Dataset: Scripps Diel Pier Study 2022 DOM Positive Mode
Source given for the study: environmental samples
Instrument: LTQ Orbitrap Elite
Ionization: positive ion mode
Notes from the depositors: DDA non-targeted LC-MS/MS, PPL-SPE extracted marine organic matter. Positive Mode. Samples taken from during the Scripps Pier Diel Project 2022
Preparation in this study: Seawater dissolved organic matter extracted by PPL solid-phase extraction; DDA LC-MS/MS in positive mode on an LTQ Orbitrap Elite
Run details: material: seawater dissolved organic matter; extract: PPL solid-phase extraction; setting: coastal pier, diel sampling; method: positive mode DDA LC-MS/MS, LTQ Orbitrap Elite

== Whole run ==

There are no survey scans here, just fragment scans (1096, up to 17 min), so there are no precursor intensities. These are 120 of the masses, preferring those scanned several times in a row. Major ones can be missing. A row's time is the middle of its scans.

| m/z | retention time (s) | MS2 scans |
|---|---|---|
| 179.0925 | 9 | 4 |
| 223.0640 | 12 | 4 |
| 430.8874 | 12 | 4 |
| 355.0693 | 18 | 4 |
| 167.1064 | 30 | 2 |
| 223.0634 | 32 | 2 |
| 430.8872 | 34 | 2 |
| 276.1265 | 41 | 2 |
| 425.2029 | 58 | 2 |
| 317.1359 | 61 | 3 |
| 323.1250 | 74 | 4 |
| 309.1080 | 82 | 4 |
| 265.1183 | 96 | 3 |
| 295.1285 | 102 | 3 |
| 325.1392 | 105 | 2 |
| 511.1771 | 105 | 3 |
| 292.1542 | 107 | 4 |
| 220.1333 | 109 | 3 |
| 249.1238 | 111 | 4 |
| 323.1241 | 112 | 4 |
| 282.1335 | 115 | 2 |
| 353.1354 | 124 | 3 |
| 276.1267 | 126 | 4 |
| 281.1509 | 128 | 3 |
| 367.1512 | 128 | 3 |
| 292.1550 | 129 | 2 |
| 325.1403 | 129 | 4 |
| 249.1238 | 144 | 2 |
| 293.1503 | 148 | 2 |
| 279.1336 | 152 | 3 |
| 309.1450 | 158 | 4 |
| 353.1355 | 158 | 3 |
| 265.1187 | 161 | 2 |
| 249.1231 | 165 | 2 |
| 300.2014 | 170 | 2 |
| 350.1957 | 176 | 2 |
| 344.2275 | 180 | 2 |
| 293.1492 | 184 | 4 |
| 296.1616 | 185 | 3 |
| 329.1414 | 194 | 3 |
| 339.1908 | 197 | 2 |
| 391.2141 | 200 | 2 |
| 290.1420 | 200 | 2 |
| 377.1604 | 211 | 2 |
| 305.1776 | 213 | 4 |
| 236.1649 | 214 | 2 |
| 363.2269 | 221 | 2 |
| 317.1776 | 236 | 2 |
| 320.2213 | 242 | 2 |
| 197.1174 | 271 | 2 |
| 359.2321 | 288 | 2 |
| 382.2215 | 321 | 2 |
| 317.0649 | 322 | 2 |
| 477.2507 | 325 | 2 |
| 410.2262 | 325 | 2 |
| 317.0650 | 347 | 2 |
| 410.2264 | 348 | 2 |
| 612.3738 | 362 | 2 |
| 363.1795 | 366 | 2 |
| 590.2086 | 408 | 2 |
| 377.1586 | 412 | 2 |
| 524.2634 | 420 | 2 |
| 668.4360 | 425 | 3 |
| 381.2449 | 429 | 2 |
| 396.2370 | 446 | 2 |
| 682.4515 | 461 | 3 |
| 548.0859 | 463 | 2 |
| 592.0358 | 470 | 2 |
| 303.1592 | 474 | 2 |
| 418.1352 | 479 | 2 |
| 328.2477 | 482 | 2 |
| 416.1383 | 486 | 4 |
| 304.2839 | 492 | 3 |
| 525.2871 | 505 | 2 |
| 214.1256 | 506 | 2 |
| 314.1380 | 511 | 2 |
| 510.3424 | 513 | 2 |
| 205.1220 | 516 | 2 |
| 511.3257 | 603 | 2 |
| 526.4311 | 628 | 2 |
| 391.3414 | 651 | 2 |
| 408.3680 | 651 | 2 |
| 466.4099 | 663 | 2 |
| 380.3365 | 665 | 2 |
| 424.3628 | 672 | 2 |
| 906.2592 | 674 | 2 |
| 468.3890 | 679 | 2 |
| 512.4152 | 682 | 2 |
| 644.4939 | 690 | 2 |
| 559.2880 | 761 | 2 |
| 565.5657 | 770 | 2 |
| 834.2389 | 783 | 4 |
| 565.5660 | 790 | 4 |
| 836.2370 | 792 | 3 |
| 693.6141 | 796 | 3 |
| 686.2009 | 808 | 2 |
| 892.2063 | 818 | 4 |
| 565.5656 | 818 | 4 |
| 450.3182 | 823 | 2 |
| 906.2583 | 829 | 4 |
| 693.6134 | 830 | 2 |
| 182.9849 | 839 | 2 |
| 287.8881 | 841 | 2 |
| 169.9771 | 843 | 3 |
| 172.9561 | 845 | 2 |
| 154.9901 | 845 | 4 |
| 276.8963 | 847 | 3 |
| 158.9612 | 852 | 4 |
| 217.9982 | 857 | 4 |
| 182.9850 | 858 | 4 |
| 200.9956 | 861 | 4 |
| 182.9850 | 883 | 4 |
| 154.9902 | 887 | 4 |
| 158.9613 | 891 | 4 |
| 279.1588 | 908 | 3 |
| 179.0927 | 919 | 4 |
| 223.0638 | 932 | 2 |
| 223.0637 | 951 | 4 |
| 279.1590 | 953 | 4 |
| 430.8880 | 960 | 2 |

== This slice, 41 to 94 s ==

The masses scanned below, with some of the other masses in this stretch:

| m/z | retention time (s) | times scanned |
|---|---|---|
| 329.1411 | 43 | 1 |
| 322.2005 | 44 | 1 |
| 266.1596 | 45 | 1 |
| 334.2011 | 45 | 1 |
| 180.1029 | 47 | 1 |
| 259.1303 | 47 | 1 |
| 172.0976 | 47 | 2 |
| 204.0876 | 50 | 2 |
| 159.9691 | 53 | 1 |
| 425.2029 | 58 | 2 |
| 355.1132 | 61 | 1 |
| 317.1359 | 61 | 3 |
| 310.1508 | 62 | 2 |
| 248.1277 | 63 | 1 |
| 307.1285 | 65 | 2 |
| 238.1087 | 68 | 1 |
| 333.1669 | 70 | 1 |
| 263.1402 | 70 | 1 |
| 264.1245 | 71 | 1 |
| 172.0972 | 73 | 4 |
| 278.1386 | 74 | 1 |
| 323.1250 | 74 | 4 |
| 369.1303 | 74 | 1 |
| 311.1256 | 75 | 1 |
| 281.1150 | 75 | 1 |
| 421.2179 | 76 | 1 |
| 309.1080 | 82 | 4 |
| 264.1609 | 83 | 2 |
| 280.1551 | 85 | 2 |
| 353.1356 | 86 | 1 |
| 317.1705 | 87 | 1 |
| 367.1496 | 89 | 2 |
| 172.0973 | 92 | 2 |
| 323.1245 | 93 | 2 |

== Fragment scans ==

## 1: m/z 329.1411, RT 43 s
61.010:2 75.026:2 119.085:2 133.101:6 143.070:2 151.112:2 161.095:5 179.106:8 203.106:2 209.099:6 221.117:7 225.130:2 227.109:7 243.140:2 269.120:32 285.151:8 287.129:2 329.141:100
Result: C16H25O5S+ fits the precursor's mass; [M+H]+ of C16H24O5S. Structure not assigned.
Annotated peaks: 61.010 = C2H5S+; 75.026 = C3H7S+; 119.085 = C9H11+; 133.101 = C10H13+; 143.070 = C7H11O3+; 151.112 = C10H15O+; 161.095 = C11H13O+; 179.106 = C11H15O2+; 203.106 = C13H15O2+; 209.099 = C12H17OS+; 221.117 = C13H17O3+; 225.130 = C13H21OS+; 227.109 = C12H19O2S+; 243.140 = C13H23O2S+ loss of C3H2O3; 269.120 = C14H21O3S+ loss of C2H4O2; 285.151 = C15H25O3S+ loss of CO2; 329.141 = C16H25O5S+ precursor

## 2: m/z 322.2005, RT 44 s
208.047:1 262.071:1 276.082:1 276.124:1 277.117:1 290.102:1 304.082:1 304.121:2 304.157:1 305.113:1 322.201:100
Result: Best ion formula, uncertain: C18H28NO4+. This spectrum alone may not be enough to confirm it.

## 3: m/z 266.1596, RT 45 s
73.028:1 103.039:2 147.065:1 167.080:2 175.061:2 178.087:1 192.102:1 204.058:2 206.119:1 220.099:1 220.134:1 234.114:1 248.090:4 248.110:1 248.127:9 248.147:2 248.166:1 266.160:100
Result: Best ion formula, uncertain: C11H24NO6+. This spectrum alone may not be enough to confirm it.

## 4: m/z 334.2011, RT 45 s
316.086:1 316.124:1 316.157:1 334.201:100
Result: Best ion formula, uncertain: C19H28NO4+.

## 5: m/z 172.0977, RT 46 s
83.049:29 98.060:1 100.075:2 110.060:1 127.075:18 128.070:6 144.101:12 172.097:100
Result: Neutral losses: CO to 144.101. Fragments with one fitting formula: 144.101 C7H14NO2+, 128.070 C6H10NO2+, 127.075 C7H11O2+, 100.075 C5H10NO+, 83.049 C5H7O+.

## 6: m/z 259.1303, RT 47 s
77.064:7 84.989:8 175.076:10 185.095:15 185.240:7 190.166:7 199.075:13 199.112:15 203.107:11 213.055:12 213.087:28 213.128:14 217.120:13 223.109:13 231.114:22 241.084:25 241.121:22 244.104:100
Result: Neutral losses: 2 H2O to 223.109, C2H2O to 217.120, C2H6O to 213.087.

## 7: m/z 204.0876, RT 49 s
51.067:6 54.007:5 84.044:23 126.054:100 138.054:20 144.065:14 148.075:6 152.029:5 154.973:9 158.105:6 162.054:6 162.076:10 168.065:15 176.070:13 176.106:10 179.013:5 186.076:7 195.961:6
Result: Neutral losses: C2H2O to 162.076, C2H4O2 to 144.065. Fragments with one fitting formula: 162.076 C6H12NO4+, 144.065 C6H10NO3+, 138.054 C7H8NO2+, 126.054 C6H8NO2+, 84.044 C4H6NO+. Possible markers: 84.044 (glutamate or glutamine fragment).

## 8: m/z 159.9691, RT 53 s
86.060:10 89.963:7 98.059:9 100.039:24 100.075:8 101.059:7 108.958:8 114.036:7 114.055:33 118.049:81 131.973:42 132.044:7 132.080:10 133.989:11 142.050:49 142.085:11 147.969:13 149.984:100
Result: Reads as iron adduct ion (FeC3H6NO3+).

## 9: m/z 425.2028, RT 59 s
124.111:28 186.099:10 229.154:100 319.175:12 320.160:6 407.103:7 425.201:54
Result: Formula candidates: C19H29N4O7+, score 0.71. If right, neutral C19H28N4O7, [M+H]+. If C19H29N4O7+: peaks explained: 320.160 C16H22N3O4+, 229.154 C11H21N2O3+, 124.111 C8H14N+.

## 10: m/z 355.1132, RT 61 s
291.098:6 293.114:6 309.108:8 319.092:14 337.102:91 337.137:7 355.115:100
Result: Neutral losses: H2O to 337.102, 2 H2O to 319.092.

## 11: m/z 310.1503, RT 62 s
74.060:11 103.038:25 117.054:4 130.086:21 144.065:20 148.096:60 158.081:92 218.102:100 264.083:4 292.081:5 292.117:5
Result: C12H24NO8+; most likely C12H23NO8 as [M+H]+. No structure assigned.
Possible structures for C12H23NO8 [M+H]+ (probability): COC1OC(CC2(CO)NCC(O)C2O)C(O)C(O)C1O 0.07; COC1OC(CN2CC(O)C(O)C2CO)C(O)C(O)C1O 0.05; none of these 0.88
Annotated peaks: 74.060 = C3H8NO+; 103.038 = C4H7O3+; 117.054 = C5H9O3+; 130.086 = C6H12NO2+; 144.065 = C6H10NO3+; 148.096 = C6H14NO3+; 158.081 = C7H12NO3+; 218.102 = C9H16NO5+ loss of C3H8O3

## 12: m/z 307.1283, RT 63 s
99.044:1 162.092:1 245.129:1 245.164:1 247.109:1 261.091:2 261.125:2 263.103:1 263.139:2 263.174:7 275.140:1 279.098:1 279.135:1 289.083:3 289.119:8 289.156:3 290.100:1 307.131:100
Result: Neutral losses: NH3 to 290.100, CO2 to 263.139. Fragments with one fitting formula: 99.044 C5H7O2+.

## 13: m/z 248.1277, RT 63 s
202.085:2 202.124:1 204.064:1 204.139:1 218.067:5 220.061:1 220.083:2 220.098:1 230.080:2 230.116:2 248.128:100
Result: Best ion formula, uncertain: C14H18NO3+.

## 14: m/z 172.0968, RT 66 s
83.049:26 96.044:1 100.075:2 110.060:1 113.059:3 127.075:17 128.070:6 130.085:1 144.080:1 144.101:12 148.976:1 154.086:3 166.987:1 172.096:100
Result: Best ion formula, uncertain: C8H14NO3+.
Annotated peaks: 83.049 = C5H7O+ loss of C3H7NO2; 96.044 = C5H6NO+ loss of C3H8O2; 100.075 = C5H10NO+ loss of C3H4O2; 110.060 = C6H8NO+ loss of C2H6O2; 113.059 = C6H9O2+ loss of C2H5NO; 127.075 = C7H11O2+ loss of CH3NO; 128.070 = C6H10NO2+ loss of C2H4O; 130.085 = C6H12NO2+ loss of C2H2O; 144.101 = C7H14NO2+ loss of CO; 154.086 = C8H12NO2+ loss of H2O; 172.096 = C8H14NO3+ precursor

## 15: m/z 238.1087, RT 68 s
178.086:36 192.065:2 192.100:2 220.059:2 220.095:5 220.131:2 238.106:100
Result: C12H16NO4+; most likely C12H15NO4 as [M+H]+. No structure assigned.
Annotated peaks: 178.086 = C10H12NO2+ loss of C2H4O2; 192.065 = C10H10NO3+ loss of C2H6O; 220.095 = C12H14NO3+ loss of H2O; 238.106 = C12H16NO4+ precursor

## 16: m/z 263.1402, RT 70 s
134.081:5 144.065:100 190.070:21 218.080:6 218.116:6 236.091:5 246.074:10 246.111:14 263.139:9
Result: Fragments with one fitting formula: 144.065 C6H10NO3+, 134.081 C5H12NO3+.

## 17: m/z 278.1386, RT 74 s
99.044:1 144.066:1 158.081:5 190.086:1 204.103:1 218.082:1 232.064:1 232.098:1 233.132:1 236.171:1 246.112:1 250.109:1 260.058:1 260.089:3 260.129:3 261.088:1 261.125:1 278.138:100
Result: Best ion formula, uncertain: C15H20NO4+. A better scan would help confirm this.

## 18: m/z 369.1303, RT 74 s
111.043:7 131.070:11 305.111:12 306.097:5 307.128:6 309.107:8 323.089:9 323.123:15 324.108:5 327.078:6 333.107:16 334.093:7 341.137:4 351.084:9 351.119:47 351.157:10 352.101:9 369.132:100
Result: Neutral losses: H2O to 351.119, H2O + NH3 to 334.093, CH3NO to 324.108, CH2O2 to 323.123. Fragments with one fitting formula: 131.070 C6H11O3+, 111.043 C6H7O2+. Formula candidates: C17H25N2O3S2+, score 0.09.

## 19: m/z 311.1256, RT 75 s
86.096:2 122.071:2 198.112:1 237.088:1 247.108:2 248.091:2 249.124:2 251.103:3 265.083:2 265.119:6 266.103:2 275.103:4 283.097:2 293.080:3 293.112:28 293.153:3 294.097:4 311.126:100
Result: Neutral losses: 2 H2O to 275.103, CH2O2 to 265.119. Fragments with one fitting formula: 122.071 C6H8N3+, 86.096 C5H12N+.

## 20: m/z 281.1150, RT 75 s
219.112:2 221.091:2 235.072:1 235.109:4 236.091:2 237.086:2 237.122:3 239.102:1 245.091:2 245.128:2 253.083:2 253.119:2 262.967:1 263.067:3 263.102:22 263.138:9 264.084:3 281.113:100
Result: Neutral losses: C2H4 to 253.083, CH2O2 to 235.109.

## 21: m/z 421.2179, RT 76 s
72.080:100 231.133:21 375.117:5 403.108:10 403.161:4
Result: Fragments with one fitting formula: 72.080 C4H10N+. Formula candidates: C18H33N2O9+, score 0.24.

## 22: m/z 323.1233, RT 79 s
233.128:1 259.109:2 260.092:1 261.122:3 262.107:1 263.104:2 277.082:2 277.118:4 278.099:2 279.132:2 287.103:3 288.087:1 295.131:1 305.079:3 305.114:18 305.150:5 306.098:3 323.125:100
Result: Neutral losses: 2 H2O to 287.103, CO2 to 279.132, CH2O2 to 277.118.

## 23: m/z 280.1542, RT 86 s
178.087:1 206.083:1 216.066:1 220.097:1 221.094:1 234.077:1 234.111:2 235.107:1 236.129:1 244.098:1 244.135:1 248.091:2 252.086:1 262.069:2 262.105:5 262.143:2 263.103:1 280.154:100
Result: Best ion formula, uncertain: C15H22NO4+. This ion alone may not settle the call.

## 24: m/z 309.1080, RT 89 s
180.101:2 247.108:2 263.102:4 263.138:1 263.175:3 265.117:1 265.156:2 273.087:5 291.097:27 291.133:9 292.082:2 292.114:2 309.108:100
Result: The ion is C14H17N2O6+.
Possible structures (probability): Indicaxanthin, O=C([O-])C1=CC(=CC=[N+]2CCCC2C(=O)O)CC(C(=O)O)N1 as [M+H]+ 0.21; O=C(O)C1=NC(C(=O)O)CC(C=CNC(CCCO)C(=O)O)=C1 as [M+H-H2O]+ 0.04; none of these 0.75
Annotated peaks: 180.101 = C10H14NO2+; 263.102 = C13H15N2O4+ loss of CH2O2; 265.117 = C13H17N2O4+ loss of CO2; 273.087 = C14H13N2O4+ loss of 2 H2O; 291.097 = C14H15N2O5+ loss of H2O; 309.108 = C14H17N2O6+ precursor

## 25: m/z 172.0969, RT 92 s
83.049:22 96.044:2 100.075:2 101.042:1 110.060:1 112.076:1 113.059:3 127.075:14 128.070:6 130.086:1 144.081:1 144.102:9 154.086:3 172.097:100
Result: Best ion formula, uncertain: C8H14NO3+.
Annotated peaks: 83.049 = C5H7O+ loss of C3H7NO2; 96.044 = C5H6NO+ loss of C3H8O2; 100.075 = C5H10NO+ loss of C3H4O2; 110.060 = C6H8NO+ loss of C2H6O2; 112.076 = C6H10NO+ loss of C2H4O2; 113.059 = C6H9O2+ loss of C2H5NO; 127.075 = C7H11O2+ loss of CH3NO; 128.070 = C6H10NO2+ loss of C2H4O; 130.086 = C6H12NO2+ loss of C2H2O; 144.102 = C7H14NO2+ loss of CO; 154.086 = C8H12NO2+ loss of H2O; 172.097 = C8H14NO3+ precursor

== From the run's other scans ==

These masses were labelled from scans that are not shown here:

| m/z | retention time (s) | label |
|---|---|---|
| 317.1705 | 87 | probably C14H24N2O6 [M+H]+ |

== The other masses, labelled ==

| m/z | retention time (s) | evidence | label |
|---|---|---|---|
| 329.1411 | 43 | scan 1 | probably C16H24O5S [M+H]+ |
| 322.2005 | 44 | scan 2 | tentatively C18H28NO4+ |
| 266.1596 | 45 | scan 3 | tentatively C11H24NO6+ |
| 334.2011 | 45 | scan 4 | tentatively C19H28NO4+ |
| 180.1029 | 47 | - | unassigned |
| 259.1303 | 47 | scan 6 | unassigned |
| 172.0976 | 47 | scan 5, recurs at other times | unassigned (perhaps background, or a peak's tail) |
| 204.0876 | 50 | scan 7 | unassigned |
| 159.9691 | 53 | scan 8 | probably an iron adduct ion |
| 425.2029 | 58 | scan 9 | unassigned |
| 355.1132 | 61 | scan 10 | unassigned |
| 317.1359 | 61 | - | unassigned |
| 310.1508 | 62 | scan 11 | probably C12H23NO8 [M+H]+ |
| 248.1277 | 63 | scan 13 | tentatively C14H18NO3+ |
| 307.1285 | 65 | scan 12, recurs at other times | unassigned (perhaps background, or a peak's tail) |
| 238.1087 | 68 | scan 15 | probably C12H15NO4 [M+H]+ |
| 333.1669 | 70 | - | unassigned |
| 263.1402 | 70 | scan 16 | unassigned |
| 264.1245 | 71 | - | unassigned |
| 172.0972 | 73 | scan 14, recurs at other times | tentatively C8H14NO3+ (perhaps background, or a peak's tail) |
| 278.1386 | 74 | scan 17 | tentatively C15H20NO4+ |
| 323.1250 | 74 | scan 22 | unassigned |
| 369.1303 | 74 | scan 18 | unassigned |
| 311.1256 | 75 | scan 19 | unassigned |
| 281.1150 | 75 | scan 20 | unassigned |
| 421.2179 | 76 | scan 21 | unassigned |
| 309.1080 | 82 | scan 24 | C14H17N2O6+ |
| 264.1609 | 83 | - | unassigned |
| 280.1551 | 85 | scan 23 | tentatively C15H22NO4+ |
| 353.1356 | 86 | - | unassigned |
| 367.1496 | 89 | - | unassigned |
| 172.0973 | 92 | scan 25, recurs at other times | tentatively C8H14NO3+ (perhaps background, or a peak's tail) |
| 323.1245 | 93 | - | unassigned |